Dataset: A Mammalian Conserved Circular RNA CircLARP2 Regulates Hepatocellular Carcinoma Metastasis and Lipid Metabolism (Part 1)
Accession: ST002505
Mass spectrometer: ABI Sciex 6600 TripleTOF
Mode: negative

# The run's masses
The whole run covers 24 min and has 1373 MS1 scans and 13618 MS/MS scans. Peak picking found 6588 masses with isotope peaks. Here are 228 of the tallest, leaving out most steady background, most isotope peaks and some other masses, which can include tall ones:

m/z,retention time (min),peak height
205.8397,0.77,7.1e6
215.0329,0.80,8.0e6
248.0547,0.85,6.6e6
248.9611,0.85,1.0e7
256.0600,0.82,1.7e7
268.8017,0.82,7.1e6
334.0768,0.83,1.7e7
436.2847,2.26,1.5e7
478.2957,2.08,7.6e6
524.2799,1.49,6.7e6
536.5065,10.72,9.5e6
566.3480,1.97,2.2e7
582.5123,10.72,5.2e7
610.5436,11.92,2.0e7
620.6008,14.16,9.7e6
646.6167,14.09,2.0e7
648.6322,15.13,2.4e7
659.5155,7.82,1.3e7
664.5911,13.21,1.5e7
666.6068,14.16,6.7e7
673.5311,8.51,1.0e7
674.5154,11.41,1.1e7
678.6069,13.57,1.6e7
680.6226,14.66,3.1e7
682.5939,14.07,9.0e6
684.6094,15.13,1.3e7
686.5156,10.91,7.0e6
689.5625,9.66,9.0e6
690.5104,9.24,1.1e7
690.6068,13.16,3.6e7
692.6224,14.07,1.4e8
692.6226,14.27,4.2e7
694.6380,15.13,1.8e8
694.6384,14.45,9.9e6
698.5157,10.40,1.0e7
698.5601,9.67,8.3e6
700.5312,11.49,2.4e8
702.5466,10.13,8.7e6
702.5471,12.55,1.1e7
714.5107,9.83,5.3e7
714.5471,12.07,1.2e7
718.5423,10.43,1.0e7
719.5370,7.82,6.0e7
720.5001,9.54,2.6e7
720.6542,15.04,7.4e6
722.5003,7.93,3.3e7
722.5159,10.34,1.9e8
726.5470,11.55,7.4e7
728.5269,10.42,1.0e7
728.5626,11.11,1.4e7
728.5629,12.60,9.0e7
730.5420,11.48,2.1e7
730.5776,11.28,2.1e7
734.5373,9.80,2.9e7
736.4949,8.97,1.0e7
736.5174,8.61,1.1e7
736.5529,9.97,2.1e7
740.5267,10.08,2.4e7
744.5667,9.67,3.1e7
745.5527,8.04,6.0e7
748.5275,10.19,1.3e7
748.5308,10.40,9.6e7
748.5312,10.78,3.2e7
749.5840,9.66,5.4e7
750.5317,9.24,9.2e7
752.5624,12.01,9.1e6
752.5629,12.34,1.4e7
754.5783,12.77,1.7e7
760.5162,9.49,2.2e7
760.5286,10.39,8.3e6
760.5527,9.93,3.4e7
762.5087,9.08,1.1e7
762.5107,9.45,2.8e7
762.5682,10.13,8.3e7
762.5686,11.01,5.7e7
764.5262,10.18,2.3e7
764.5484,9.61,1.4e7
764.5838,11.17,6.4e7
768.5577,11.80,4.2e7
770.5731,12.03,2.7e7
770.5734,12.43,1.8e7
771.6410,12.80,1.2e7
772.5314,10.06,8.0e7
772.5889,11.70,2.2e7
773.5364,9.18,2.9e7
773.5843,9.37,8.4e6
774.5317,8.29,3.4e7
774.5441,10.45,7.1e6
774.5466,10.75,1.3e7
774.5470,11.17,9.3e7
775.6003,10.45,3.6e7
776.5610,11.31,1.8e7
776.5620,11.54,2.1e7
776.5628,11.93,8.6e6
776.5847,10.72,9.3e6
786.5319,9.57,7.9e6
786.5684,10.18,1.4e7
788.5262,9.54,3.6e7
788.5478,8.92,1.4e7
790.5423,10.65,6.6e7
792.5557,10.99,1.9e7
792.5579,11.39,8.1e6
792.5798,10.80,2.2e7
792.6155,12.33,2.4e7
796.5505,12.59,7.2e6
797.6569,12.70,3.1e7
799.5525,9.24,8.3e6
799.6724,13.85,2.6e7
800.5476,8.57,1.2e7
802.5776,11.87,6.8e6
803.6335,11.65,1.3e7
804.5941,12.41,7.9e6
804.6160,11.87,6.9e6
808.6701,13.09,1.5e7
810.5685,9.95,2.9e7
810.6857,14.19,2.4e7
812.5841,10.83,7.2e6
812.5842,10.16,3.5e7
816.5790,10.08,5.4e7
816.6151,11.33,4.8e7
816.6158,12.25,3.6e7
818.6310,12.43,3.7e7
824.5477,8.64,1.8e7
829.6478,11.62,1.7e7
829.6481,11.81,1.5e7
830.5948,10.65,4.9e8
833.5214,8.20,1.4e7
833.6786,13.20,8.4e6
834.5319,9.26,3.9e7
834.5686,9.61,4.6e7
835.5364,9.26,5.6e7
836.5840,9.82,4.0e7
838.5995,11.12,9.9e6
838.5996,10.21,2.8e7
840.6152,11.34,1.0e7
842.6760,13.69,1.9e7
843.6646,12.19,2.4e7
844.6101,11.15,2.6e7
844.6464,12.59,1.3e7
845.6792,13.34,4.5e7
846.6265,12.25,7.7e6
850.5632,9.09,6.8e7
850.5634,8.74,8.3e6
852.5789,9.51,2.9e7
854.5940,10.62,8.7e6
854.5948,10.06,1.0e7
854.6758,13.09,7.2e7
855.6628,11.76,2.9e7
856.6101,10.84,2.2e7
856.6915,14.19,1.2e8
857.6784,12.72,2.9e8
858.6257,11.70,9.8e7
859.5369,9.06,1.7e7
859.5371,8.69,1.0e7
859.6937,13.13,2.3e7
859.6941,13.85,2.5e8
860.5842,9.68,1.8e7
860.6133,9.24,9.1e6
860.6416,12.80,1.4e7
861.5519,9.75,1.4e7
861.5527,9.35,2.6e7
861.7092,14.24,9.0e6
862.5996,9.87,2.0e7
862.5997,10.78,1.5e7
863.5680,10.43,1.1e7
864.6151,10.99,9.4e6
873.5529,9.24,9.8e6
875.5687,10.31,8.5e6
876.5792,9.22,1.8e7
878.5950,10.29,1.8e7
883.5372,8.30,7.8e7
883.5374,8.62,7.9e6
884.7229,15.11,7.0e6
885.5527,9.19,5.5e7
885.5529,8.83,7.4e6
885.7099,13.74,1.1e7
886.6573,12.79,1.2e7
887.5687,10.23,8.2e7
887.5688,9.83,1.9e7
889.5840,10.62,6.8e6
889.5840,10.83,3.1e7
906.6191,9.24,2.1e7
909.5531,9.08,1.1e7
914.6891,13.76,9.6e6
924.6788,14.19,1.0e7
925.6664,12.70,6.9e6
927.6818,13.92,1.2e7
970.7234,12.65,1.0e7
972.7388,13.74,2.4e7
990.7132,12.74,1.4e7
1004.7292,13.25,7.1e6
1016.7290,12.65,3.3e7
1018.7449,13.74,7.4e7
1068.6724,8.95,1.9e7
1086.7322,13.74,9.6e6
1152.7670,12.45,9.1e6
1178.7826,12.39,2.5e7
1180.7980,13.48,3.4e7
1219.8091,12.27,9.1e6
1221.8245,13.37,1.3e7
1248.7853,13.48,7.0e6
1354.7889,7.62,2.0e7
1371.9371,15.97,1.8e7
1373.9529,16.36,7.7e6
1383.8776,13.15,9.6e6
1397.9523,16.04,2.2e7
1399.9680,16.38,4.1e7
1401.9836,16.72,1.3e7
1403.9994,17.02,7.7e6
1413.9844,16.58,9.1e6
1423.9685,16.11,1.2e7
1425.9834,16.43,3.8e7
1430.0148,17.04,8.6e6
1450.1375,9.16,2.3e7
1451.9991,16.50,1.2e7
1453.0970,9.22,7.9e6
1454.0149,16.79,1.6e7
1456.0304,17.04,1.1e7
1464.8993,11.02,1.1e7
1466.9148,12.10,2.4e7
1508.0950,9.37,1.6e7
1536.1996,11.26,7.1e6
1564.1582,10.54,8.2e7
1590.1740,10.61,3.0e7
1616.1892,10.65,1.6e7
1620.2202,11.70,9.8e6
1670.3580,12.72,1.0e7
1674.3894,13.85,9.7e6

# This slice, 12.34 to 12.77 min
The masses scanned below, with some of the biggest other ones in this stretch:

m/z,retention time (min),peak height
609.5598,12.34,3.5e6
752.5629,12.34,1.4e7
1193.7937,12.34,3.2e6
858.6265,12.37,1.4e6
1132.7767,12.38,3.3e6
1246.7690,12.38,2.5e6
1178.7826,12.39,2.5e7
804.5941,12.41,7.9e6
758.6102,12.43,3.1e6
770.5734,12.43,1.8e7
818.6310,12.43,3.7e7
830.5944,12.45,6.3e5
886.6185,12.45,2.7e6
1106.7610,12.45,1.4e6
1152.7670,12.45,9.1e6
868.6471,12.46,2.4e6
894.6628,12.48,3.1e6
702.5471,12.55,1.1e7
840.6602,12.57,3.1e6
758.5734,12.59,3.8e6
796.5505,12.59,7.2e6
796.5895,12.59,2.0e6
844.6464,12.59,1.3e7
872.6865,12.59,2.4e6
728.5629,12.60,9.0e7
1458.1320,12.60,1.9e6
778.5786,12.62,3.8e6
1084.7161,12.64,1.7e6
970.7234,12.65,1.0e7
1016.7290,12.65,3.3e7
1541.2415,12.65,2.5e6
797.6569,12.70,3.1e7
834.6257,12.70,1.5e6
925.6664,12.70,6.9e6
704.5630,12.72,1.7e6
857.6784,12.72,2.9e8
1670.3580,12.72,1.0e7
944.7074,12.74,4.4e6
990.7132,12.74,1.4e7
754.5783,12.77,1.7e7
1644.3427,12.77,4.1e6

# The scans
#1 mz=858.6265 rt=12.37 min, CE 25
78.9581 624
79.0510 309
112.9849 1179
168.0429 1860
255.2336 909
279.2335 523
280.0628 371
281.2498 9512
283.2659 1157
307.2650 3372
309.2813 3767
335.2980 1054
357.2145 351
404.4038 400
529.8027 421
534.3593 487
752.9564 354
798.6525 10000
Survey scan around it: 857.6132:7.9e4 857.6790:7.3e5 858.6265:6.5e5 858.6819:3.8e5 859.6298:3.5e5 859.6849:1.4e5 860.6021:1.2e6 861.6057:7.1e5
Composition C47H89NO10P-; not identified further. Likely class: Glycerophospholipids.
Peak assignments:
- 168.0429: C4H11NO4P-
- 255.2336: C16H31O2-
- 279.2335: C18H31O2-
- 281.2498: C18H33O2-
- 283.2659: C18H35O2-
- 307.2650: C20H35O2-
- 309.2813: C20H37O2-
- 534.3593: C27H53NO7P-

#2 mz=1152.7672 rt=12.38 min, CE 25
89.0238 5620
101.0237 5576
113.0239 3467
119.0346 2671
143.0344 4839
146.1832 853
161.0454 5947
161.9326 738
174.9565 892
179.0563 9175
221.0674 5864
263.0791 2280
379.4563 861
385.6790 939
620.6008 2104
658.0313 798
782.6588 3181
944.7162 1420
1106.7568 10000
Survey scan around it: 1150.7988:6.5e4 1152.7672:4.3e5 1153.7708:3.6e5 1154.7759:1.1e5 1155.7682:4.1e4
Composition C59H110NO20-; not identified further. Likely class: Sphingolipids. Another ion of the same compound would help confirm this.
Peak assignments:
- 89.0238: C3H5O3-
- 113.0239: C5H5O3-
- 119.0346: C4H7O4-
- 143.0344: C6H7O4-
- 161.0454: C6H9O5-
- 179.0563: C6H11O6-
- 221.0674: C8H13O7-

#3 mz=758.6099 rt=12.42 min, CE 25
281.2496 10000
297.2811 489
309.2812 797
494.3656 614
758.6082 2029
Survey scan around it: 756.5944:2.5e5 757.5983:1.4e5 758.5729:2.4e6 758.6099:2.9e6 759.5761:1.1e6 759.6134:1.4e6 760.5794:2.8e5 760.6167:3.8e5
Ion C43H85NO7P-, likely [M-H]- of C43H86NO7P; structure open. Likely class: Glycerophospholipids.
Peak assignments:
- 281.2496: C18H33O2-
- 297.2811: C19H37O2-
- 309.2812: C20H37O2-
- 758.6082: precursor

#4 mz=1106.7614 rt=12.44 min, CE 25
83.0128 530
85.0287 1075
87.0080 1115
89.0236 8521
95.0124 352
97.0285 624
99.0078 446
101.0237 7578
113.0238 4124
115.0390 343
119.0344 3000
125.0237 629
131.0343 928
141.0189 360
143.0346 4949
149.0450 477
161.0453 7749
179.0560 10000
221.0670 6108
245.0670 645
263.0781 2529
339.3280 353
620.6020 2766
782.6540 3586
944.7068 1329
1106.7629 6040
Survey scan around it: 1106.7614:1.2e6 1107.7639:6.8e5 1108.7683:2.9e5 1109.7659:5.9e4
Tentatively CCCCCCCCCCCCCC=CC(O)C(COC1OC(COC2OC(CO)C(OC3OC(CO)C(O)C(O)C3O)C(O)C2O)C(O)C(O)C1O)NC(=O)CCCCCCCCCCCCCCCCCCCCC or a related isomer (C58H109NO18, [M-H]-).
Peak assignments:
- 113.0238: C5H5O3-
- 119.0344: C4H7O4-
- 143.0346: C6H7O4-
- 149.0450: C5H9O5-
- 161.0453: C6H9O5-
- 179.0560: C6H11O6-
- 221.0670: C8H13O7-
- 245.0670: C10H13O7-
- 263.0781: C10H15O8-
- 620.6020: C40H78NO3-
- 782.6540: C46H88NO8-
- 944.7068: C52H98NO13- (loss of C6H10O5)
- 1106.7629: precursor

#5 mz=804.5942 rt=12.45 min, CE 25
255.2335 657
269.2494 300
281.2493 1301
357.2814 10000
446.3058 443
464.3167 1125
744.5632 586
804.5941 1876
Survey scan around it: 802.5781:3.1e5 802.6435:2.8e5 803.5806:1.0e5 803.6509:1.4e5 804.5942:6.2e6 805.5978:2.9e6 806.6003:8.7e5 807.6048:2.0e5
Composition C47H83NO7P-; not identified further. Likely class: Glycerophospholipids.
Peak assignments:
- 255.2335: C16H31O2-
- 281.2493: C18H33O2-
- 357.2814: C24H37O2-
- 446.3058: C23H45NO5P-
- 464.3167: C23H47NO6P-
- 804.5941: precursor

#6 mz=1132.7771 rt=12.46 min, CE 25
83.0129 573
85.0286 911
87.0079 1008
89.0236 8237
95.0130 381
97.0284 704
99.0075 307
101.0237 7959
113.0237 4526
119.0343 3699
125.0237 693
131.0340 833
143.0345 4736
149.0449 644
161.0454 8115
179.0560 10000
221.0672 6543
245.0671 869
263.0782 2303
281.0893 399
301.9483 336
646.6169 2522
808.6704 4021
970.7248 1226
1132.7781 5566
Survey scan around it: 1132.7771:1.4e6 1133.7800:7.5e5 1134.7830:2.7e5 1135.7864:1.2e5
Ion C60H110NO18-, likely [M-H]- of C60H111NO18; structure open. Likely class: Sphingolipids.
Ranked candidates for C60H111NO18 [M-H]-:
- CCCCCCCCC=CCCCCCCCCCCCCCC(=O)NC(COC1OC(CO)C(OC2OC(CO)C(OC3OC(CO)C(O)C(O)C3O)C(O)C2O)C(O)C1O)C(O)C=CCCCCCCCCCCCCC, p=13%
- iGb3Cer d18:1/24:1, CCCCCCCCC=CCCCCCCCCCCCCCC(=O)NC(COC1OC(CO)C(OC2OC(CO)C(O)C(OC3OC(CO)C(O)C(O)C3O)C2O)C(O)C1O)C(O)C=CCCCCCCCCCCCCC, p=4%
- other, p=83%
Peak assignments:
- 143.0345: C6H7O4-
- 161.0454: C6H9O5-
- 179.0560: C6H11O6-
- 221.0672: C8H13O7-
- 245.0671: C10H13O7-
- 263.0782: C10H15O8-
- 646.6169: C42H80NO3-
- 808.6704: C48H90NO8-
- 970.7248: C54H100NO13- (loss of C6H10O5)
- 1132.7781: precursor

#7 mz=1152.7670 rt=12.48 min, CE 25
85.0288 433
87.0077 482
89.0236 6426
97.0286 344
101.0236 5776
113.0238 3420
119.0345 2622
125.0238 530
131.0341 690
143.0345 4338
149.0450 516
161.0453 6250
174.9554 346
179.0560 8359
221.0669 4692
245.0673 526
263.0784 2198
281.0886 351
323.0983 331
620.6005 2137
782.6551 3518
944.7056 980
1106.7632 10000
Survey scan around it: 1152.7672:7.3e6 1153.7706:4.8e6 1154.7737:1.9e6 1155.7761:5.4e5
Elutes with scan 4, and the two masses fit one molecule, C58H109NO18, as [M-H]- there and [M+HCOO]- here. That would make the ion C59H110NO20-.
Peak assignments:
- 113.0238: C5H5O3-
- 119.0345: C4H7O4-
- 143.0345: C6H7O4-
- 161.0453: C6H9O5-
- 179.0560: C6H11O6-
- 221.0669: C8H13O7-
- 245.0673: C10H13O7-
- 263.0784: C10H15O8-
- 782.6551: C46H88NO8-
- 944.7056: C52H98NO13-
- 1106.7632: C58H108NO18- (loss of CH2O2)

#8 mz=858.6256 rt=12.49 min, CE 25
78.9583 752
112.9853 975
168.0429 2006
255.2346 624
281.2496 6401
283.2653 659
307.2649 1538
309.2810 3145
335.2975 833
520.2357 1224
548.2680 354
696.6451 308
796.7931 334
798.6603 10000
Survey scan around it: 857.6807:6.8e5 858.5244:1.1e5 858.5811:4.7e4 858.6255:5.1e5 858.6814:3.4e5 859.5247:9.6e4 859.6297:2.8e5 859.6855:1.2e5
Composition C47H89NO10P-; not identified further.
Peak assignments:
- 78.9583: O3P-
- 168.0429: C4H11NO4P-
- 255.2346: C16H31O2-
- 281.2496: C18H33O2-
- 283.2653: C18H35O2-
- 307.2649: C20H35O2-
- 309.2810: C20H37O2-
- 335.2975: C22H39O2-

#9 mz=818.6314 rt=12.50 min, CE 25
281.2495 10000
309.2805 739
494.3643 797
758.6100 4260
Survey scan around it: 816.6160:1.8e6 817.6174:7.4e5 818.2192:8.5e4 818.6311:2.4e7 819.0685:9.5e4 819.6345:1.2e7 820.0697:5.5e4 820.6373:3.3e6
A weak lead: PC O-36:1, C44H88NO7P, [M+HCOO]-.
Peak assignments:
- 281.2495: C18H33O2-
- 309.2805: C20H37O2-
- 494.3643: C25H53NO6P-
- 758.6100: C43H85NO7P- (loss of C2H4O2)

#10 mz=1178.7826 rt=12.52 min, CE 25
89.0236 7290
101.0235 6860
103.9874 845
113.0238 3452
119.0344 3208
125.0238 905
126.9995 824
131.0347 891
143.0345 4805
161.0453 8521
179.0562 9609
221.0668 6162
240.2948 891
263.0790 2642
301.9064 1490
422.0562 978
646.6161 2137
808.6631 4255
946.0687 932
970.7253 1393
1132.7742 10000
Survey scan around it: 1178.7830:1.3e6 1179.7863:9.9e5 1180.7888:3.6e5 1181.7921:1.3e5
Elutes with scan 6, and together they fit one molecule, C60H111NO18, as [M-H]- there and [M+HCOO]- here. The ion is then C61H112NO20-.
Peak assignments:
- 113.0238: C5H5O3-
- 119.0344: C4H7O4-
- 125.0238: C6H5O3-
- 131.0347: C5H7O4-
- 143.0345: C6H7O4-
- 161.0453: C6H9O5-
- 179.0562: C6H11O6-
- 221.0668: C8H13O7-
- 263.0790: C10H15O8-
- 970.7253: C54H100NO13-
- 1132.7742: C60H110NO18- (loss of CH2O2)

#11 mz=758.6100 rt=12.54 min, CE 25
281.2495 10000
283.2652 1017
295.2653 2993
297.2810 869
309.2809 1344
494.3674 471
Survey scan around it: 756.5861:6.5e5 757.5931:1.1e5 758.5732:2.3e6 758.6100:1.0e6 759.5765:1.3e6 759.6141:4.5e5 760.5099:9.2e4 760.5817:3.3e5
Appears at about the same time as scan 9, whose fragments include this mass, so it may be a piece broken off in the ion source. Without that clue: Composition C43H85NO7P-; not identified further. Likely class: Glycerophospholipids.
Peak assignments:
- 281.2495: C18H33O2-
- 283.2652: C18H35O2-
- 295.2653: C19H35O2-
- 297.2810: C19H37O2-
- 309.2809: C20H37O2-

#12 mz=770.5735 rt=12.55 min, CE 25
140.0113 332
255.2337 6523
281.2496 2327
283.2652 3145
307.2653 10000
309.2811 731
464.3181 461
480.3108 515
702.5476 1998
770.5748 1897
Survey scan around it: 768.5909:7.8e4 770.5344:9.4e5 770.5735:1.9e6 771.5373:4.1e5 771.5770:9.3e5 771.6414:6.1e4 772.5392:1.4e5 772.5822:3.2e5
Lipid: PE 18:0_20:2 (C43H82NO8P, [M-H]-). Chain lengths come from the fragments; sn-positions and double-bond positions are open.
Peak assignments:
- 255.2337: C16H31O2-
- 281.2496: C18H33O2-
- 283.2652: C18H35O2-
- 307.2653: C20H35O2-
- 309.2811: C20H37O2-
- 480.3108: C23H47NO7P-
- 702.5476: C39H77NO7P- (loss of C4H4O)
- 770.5748: precursor

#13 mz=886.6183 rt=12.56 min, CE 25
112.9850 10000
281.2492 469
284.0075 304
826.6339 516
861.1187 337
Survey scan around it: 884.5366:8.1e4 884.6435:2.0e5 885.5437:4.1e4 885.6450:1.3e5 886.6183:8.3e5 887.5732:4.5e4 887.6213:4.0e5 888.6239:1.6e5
Elutes with scan 9, and the two masses fit one molecule, C44H88NO7P, as [M+HCOO]- there and [M+HCOO+HCOONa]- here. The ion is then C46H90NNaO11P-.
Peak assignments:
- 112.9850: C2H2NaO4-
- 281.2492: C18H33O2-

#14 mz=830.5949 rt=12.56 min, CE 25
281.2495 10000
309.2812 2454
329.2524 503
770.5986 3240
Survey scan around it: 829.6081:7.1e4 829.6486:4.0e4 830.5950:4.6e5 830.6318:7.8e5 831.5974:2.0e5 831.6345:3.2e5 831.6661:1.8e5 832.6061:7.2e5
Composition C45H85NO10P-; not identified further. Likely class: Glycerophospholipids.
Peak assignments:
- 281.2495: C18H33O2-
- 309.2812: C20H37O2-

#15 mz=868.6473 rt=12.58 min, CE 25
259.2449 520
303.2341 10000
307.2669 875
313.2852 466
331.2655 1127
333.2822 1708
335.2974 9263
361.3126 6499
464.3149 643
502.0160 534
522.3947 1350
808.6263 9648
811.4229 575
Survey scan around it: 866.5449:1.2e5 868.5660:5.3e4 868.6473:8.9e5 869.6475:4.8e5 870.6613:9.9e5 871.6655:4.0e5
Ion C49H91NO9P-, likely [M+HCOO]- of C48H90NO7P; structure open. Likely class: Glycerophospholipids.
Peak assignments:
- 303.2341: C20H31O2-
- 331.2655: C22H35O2-
- 335.2974: C22H39O2-
- 361.3126: C24H41O2-
- 464.3149: C23H47NO6P-
- 522.3947: C27H57NO6P-
- 808.6263: C47H87NO7P- (loss of C2H4O2)

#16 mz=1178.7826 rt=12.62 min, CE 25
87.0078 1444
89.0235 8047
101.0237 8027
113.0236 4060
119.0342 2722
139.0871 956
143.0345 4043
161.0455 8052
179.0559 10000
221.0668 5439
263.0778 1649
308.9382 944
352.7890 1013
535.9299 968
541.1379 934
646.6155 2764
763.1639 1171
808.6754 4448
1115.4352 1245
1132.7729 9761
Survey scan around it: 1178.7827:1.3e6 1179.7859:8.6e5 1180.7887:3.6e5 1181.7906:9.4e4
Elutes with scan 6, and together they fit one molecule, C60H111NO18, as [M-H]- there and [M+HCOO]- here. So this ion is probably C61H112NO20-.
Peak assignments:
- 143.0345: C6H7O4-
- 161.0455: C6H9O5-
- 179.0559: C6H11O6-
- 221.0668: C8H13O7-
- 263.0778: C10H15O8-
- 1132.7729: C60H110NO18- (loss of CH2O2)

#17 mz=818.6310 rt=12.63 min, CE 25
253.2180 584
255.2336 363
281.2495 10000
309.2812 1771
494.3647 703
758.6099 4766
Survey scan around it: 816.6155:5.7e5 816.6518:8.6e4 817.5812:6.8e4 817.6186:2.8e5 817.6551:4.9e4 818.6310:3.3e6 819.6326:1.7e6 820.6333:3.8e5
A weak lead: PC O-36:1, C44H88NO7P, [M+HCOO]-.
Peak assignments:
- 253.2180: C16H29O2-
- 281.2495: C18H33O2-
- 309.2812: C20H37O2-
- 758.6099: C43H85NO7P- (loss of C2H4O2)

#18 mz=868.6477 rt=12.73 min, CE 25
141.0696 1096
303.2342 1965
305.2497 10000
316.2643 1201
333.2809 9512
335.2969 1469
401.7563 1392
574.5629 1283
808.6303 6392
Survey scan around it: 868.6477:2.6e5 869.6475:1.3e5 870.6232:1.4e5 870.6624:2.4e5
Ion C49H91NO9P-, likely [M+HCOO]- of C48H90NO7P; structure open. Likely class: Glycerophospholipids. A better scan would help confirm this.
Peak assignments:
- 141.0696: C4H14O3P-
- 303.2342: C20H31O2-
- 305.2497: C20H33O2-
- 333.2809: C22H37O2-
- 335.2969: C22H39O2-

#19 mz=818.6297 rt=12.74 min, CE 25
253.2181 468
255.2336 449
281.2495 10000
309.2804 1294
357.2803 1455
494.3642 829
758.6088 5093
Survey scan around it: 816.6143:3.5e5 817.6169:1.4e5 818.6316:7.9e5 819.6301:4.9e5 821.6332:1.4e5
A weak lead: PC O-36:1, C44H88NO7P, [M+HCOO]-.
Peak assignments:
- 253.2181: C16H29O2-
- 255.2336: C16H31O2-
- 281.2495: C18H33O2-
- 309.2804: C20H37O2-
- 357.2803: C24H37O2-
- 494.3642: C25H53NO6P-
- 758.6088: C43H85NO7P- (loss of C2H4O2)

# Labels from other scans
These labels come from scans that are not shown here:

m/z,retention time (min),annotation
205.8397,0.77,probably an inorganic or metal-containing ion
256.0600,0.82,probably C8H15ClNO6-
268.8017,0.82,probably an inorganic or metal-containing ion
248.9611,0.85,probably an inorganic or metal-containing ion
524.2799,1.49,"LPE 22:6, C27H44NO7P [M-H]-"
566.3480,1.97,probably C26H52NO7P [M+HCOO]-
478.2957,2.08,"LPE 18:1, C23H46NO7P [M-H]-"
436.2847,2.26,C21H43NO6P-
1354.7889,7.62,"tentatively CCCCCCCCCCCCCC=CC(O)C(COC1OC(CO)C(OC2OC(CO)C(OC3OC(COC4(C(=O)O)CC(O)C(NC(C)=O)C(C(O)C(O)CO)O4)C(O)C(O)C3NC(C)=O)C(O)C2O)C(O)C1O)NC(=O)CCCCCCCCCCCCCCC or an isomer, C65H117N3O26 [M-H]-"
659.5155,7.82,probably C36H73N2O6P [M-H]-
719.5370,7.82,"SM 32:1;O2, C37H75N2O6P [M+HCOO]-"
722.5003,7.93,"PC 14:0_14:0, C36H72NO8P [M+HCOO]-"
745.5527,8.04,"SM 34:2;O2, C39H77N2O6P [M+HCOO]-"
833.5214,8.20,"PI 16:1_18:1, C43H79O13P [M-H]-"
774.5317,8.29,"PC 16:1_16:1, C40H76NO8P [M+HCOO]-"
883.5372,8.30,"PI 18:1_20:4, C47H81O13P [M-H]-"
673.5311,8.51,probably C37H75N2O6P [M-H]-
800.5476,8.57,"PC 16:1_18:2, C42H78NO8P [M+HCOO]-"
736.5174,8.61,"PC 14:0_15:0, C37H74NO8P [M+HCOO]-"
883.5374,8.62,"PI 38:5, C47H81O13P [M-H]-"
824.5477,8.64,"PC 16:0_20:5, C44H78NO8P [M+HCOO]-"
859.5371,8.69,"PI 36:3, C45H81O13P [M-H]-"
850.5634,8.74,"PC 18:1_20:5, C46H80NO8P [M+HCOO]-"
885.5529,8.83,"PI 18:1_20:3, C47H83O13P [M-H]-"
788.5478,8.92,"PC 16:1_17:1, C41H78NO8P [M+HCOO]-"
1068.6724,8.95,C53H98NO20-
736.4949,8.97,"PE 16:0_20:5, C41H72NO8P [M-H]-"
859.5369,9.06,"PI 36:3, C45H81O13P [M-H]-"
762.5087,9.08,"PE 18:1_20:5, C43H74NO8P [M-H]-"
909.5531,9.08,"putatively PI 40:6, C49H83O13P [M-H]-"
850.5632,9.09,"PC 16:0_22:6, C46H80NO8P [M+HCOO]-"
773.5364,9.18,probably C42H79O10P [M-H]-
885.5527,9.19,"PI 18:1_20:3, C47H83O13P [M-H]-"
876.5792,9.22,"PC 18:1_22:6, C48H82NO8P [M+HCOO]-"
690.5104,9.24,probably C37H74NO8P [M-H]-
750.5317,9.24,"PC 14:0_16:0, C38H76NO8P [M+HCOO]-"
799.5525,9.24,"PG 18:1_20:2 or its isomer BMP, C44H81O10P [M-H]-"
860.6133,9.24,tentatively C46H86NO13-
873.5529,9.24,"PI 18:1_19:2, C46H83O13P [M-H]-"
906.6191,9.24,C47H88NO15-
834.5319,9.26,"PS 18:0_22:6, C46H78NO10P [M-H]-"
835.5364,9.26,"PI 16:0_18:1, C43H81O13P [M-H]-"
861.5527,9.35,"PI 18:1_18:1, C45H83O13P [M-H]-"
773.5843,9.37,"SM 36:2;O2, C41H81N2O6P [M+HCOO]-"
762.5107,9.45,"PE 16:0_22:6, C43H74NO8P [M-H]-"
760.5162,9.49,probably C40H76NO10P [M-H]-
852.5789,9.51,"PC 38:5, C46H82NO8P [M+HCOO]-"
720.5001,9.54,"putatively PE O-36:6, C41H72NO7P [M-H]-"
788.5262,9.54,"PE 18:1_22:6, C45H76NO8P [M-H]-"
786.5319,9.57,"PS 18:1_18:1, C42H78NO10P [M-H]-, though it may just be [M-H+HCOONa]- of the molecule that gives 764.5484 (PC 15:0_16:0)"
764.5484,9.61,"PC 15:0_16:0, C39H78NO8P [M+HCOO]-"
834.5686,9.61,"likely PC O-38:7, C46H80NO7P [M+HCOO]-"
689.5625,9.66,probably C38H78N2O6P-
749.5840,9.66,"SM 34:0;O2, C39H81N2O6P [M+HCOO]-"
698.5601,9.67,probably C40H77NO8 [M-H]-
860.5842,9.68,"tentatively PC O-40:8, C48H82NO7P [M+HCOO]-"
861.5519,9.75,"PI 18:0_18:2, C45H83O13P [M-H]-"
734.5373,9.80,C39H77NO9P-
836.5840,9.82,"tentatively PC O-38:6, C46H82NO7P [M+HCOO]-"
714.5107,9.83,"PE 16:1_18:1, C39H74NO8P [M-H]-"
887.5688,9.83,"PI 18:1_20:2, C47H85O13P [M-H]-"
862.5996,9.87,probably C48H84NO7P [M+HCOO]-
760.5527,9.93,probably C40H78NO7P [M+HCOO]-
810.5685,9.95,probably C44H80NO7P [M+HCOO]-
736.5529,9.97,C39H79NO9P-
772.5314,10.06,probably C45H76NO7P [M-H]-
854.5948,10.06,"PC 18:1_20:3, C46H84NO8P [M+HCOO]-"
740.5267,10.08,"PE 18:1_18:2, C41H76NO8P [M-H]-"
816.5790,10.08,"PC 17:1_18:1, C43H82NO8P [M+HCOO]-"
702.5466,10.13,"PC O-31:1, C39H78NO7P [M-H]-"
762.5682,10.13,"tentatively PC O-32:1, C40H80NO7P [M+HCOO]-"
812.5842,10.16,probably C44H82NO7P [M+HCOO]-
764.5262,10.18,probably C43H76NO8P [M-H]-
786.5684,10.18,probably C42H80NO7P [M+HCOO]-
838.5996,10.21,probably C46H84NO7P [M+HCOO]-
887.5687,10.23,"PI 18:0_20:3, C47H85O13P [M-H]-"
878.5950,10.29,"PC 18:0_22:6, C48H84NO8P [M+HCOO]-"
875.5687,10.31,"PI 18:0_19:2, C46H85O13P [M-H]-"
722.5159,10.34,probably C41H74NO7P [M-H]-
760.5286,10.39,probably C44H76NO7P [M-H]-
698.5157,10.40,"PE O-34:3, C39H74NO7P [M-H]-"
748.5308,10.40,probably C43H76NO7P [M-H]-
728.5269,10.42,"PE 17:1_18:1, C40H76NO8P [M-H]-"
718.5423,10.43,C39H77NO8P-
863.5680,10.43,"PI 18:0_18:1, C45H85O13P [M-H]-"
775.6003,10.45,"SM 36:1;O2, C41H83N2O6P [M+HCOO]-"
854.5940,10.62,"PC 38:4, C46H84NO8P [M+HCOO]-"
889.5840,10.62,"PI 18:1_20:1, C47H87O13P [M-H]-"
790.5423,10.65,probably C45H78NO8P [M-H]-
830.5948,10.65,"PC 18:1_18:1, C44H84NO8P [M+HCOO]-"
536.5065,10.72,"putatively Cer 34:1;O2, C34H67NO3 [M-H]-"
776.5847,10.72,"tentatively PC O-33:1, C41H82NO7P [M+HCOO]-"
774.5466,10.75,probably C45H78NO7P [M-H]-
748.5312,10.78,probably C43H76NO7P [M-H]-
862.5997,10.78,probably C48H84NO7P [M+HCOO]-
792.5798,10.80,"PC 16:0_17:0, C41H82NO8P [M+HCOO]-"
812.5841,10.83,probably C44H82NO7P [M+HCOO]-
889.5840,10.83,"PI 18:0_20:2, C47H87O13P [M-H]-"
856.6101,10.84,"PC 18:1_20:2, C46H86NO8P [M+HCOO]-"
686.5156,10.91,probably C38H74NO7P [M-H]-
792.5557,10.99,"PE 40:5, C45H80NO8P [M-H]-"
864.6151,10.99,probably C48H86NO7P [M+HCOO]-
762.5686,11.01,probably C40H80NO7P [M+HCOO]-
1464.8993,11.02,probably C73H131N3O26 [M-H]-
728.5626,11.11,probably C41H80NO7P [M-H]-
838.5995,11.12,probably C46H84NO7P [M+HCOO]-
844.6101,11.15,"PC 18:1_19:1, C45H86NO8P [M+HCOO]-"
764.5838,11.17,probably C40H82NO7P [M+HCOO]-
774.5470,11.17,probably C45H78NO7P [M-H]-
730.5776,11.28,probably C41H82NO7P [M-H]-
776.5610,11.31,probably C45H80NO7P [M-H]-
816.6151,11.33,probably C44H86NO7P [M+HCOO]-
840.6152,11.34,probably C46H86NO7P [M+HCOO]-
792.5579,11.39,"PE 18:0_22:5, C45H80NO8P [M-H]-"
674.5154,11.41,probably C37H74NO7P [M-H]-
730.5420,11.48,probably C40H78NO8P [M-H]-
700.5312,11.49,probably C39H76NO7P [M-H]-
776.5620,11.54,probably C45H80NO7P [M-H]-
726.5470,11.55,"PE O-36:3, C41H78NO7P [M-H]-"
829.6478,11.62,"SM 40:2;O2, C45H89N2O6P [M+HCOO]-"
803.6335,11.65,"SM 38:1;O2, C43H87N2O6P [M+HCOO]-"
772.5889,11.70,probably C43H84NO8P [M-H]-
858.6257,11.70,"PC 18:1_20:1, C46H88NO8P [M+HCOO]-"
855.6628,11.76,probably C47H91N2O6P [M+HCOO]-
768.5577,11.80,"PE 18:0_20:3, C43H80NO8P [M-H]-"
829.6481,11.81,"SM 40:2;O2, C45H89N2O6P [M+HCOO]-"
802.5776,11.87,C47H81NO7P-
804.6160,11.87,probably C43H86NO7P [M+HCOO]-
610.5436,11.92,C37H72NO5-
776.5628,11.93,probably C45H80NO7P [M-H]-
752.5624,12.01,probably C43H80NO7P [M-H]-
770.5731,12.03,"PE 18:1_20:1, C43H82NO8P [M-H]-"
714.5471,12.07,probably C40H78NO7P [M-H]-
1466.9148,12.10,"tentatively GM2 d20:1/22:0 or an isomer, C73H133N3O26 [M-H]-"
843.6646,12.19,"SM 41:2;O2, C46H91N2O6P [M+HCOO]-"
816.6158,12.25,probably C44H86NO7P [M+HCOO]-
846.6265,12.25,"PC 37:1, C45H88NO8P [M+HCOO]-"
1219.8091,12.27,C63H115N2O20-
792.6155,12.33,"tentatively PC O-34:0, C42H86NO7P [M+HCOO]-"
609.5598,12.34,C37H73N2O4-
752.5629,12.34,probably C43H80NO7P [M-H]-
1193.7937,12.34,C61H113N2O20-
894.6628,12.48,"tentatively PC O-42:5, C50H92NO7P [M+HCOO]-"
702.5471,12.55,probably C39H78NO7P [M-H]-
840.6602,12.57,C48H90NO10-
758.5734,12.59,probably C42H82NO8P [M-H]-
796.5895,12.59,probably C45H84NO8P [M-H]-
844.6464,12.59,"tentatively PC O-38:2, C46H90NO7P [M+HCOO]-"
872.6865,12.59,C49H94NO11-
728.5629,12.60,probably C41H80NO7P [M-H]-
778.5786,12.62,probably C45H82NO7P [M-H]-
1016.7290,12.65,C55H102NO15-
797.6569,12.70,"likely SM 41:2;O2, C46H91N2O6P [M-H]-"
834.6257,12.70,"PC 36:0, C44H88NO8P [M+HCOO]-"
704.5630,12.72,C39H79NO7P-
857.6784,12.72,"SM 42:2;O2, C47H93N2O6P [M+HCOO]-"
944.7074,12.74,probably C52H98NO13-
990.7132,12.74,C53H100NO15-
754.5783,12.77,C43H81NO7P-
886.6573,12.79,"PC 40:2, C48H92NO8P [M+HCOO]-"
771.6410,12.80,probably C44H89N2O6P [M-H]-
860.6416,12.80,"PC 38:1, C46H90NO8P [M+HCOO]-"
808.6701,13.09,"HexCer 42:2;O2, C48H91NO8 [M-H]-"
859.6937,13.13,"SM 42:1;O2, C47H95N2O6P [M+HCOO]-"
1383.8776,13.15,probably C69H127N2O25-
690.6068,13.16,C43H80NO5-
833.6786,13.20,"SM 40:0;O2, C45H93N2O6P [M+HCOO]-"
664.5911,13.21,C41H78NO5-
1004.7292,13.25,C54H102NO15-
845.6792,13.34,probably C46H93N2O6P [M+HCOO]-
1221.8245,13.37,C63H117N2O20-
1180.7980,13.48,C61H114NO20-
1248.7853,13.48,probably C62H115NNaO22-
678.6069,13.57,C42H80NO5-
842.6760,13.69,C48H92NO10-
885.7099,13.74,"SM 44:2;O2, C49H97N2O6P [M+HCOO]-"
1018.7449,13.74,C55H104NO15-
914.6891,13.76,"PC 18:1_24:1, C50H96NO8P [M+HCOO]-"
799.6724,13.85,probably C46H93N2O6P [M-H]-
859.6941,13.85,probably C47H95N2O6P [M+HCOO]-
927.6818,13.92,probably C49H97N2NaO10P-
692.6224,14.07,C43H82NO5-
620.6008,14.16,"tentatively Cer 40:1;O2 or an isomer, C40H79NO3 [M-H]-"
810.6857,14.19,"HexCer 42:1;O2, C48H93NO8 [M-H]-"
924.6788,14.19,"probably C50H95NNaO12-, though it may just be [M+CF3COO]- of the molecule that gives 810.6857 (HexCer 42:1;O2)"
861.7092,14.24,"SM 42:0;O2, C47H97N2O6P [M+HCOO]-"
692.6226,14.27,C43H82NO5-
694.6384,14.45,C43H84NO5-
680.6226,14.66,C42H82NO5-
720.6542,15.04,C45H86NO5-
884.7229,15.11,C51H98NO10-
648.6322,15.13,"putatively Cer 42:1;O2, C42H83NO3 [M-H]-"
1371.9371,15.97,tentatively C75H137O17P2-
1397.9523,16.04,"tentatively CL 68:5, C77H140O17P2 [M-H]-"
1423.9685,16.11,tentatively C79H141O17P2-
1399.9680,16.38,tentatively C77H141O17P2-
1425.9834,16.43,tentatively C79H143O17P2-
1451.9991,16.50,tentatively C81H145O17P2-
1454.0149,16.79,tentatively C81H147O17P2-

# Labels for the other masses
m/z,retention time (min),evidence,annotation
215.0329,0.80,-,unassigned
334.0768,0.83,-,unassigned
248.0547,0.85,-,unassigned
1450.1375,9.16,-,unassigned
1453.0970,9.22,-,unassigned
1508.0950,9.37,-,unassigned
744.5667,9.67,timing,probably [M+HCOO]- of the molecule that gives 698.5601 (C40H77NO8)
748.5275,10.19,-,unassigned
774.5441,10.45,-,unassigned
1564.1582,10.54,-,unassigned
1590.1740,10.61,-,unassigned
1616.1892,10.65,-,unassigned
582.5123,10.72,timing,probably [M+HCOO]- of the molecule that gives 536.5065 (putatively Cer 34:1;O2)
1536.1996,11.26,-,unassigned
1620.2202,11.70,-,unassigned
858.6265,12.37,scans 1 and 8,C47H89NO10P-
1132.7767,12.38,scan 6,probably C60H111NO18 [M-H]-
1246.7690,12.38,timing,probably [M+CF3COO]- of the molecule that gives 1132.7767 (C60H111NO18)
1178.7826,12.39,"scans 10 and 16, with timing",probably [M+HCOO]- of the molecule that gives 1132.7767 (C60H111NO18)
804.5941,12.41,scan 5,C47H83NO7P-
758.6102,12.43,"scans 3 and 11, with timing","C43H85NO7P-, probably an in-source fragment of the molecule that gives 818.6310 (tentatively PC O-36:1)"
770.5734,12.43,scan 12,"PE 18:0_20:2, C43H82NO8P [M-H]-"
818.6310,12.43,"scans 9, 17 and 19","tentatively PC O-36:1, C44H88NO7P [M+HCOO]-"
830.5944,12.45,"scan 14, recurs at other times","C45H85NO10P- (perhaps background, or a peak's tail)"
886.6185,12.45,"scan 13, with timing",probably [M+HCOO+HCOONa]- of the molecule that gives 818.6310 (tentatively PC O-36:1)
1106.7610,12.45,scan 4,"tentatively CCCCCCCCCCCCCC=CC(O)C(COC1OC(COC2OC(CO)C(OC3OC(CO)C(O)C(O)C3O)C(O)C2O)C(O)C(O)C1O)NC(=O)CCCCCCCCCCCCCCCCCCCCC or an isomer, C58H109NO18 [M-H]-"
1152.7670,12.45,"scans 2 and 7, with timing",probably [M+HCOO]- of the molecule that gives 1106.7610 (C58H109NO18)
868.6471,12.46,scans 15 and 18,probably C48H90NO7P [M+HCOO]-
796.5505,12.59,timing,probably [M-H+HCOONa]- of the molecule that gives 728.5629 (C41H80NO7P)
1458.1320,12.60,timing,probably [2M-H]- of the molecule that gives 728.5629 (C41H80NO7P)
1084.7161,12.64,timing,probably [M+HCOO+HCOONa]- of the molecule that gives 1016.7290 (C54H101NO13)
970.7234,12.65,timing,probably [M-H]- of the molecule that gives 1016.7290 (C54H101NO13)
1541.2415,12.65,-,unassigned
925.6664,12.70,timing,probably [M+HCOO+HCOONa]- of the molecule that gives 857.6784 (SM 42:2;O2)
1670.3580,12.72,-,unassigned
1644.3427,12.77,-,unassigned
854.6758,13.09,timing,probably [M+HCOO]- of the molecule that gives 808.6701 (HexCer 42:2;O2)
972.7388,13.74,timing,probably [M-H]- of the molecule that gives 1018.7449 (C54H103NO13)
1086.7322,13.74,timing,probably [M+HCOO+HCOONa]- of the molecule that gives 1018.7449 (C54H103NO13)
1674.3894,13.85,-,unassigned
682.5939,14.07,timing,probably [M+Cl]- of the molecule that gives 692.6224 (C42H81NO3)
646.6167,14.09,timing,probably [M-H]- of the molecule that gives 692.6224 (C42H81NO3)
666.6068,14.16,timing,probably [M+HCOO]- of the molecule that gives 620.6008 (tentatively Cer 40:1;O2 or an isomer)
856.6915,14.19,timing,probably [M+HCOO]- of the molecule that gives 810.6857 (HexCer 42:1;O2)
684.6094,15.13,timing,probably [M+Cl]- of the molecule that gives 648.6322 (putatively Cer 42:1;O2)
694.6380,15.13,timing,probably [M+HCOO]- of the molecule that gives 648.6322 (putatively Cer 42:1;O2)
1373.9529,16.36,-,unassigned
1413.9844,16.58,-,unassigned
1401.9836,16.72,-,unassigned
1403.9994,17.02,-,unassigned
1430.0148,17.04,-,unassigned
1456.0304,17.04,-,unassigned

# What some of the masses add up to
- At 9.67 min, 2 masses probably come from one molecule, C40H77NO8: 698.5601 [M-H]- and 744.5667 [M+HCOO]-.
- At 10.72 min, 2 masses probably come from one molecule, putatively Cer 34:1;O2 (C34H67NO3): 536.5065 [M-H]- and 582.5123 [M+HCOO]-.
- At 12.38 min, 3 masses probably come from one molecule, C60H111NO18: 1132.7767 [M-H]-, 1178.7826 [M+HCOO]- and 1246.7690 [M+CF3COO]-.
- At 12.43 min, 3 masses probably come from one molecule, tentatively PC O-36:1 (C44H88NO7P): 818.6310 [M+HCOO]-, 886.6185 [M+HCOO+HCOONa]- and 758.6102 fragment.
- At 12.45 min, 2 masses probably come from one molecule, tentatively CCCCCCCCCCCCCC=CC(O)C(COC1OC(COC2OC(CO)C(OC3OC(CO)C(O)C(O)C3O)C(O)C2O)C(O)C(O)C1O)NC(=O)CCCCCCCCCCCCCCCCCCCCC or an isomer (C58H109NO18): 1106.7610 [M-H]- and 1152.7670 [M+HCOO]-.
- At 12.60 min, 3 masses probably come from one molecule, C41H80NO7P: 728.5629 [M-H]-, 796.5505 [M-H+HCOONa]- and 1458.1320 [2M-H]-.
- At 12.65 min, 3 masses probably come from one molecule, C54H101NO13: 1016.7290 [M+HCOO]-, 970.7234 [M-H]- and 1084.7161 [M+HCOO+HCOONa]-.
- At 12.72 min, 2 masses probably come from one molecule, SM 42:2;O2 (C47H93N2O6P): 857.6784 [M+HCOO]- and 925.6664 [M+HCOO+HCOONa]-.
- At 13.09 min, 2 masses probably come from one molecule, HexCer 42:2;O2 (C48H91NO8): 808.6701 [M-H]- and 854.6758 [M+HCOO]-.
- At 13.74 min, 3 masses probably come from one molecule, C54H103NO13: 1018.7449 [M+HCOO]-, 972.7388 [M-H]- and 1086.7322 [M+HCOO+HCOONa]-.
- At 14.07 min, 3 masses probably come from one molecule, C42H81NO3: 692.6224 [M+HCOO]-, 646.6167 [M-H]- and 682.5939 [M+Cl]-.
- At 14.16 min, 2 masses probably come from one molecule, tentatively Cer 40:1;O2 or an isomer (C40H79NO3): 620.6008 [M-H]- and 666.6068 [M+HCOO]-.
- At 14.19 min, 2 masses probably come from one molecule, HexCer 42:1;O2 (C48H93NO8): 810.6857 [M-H]- and 856.6915 [M+HCOO]-.
- At 15.13 min, 3 masses probably come from one molecule, putatively Cer 42:1;O2 (C42H83NO3): 648.6322 [M-H]-, 694.6380 [M+HCOO]- and 684.6094 [M+Cl]-.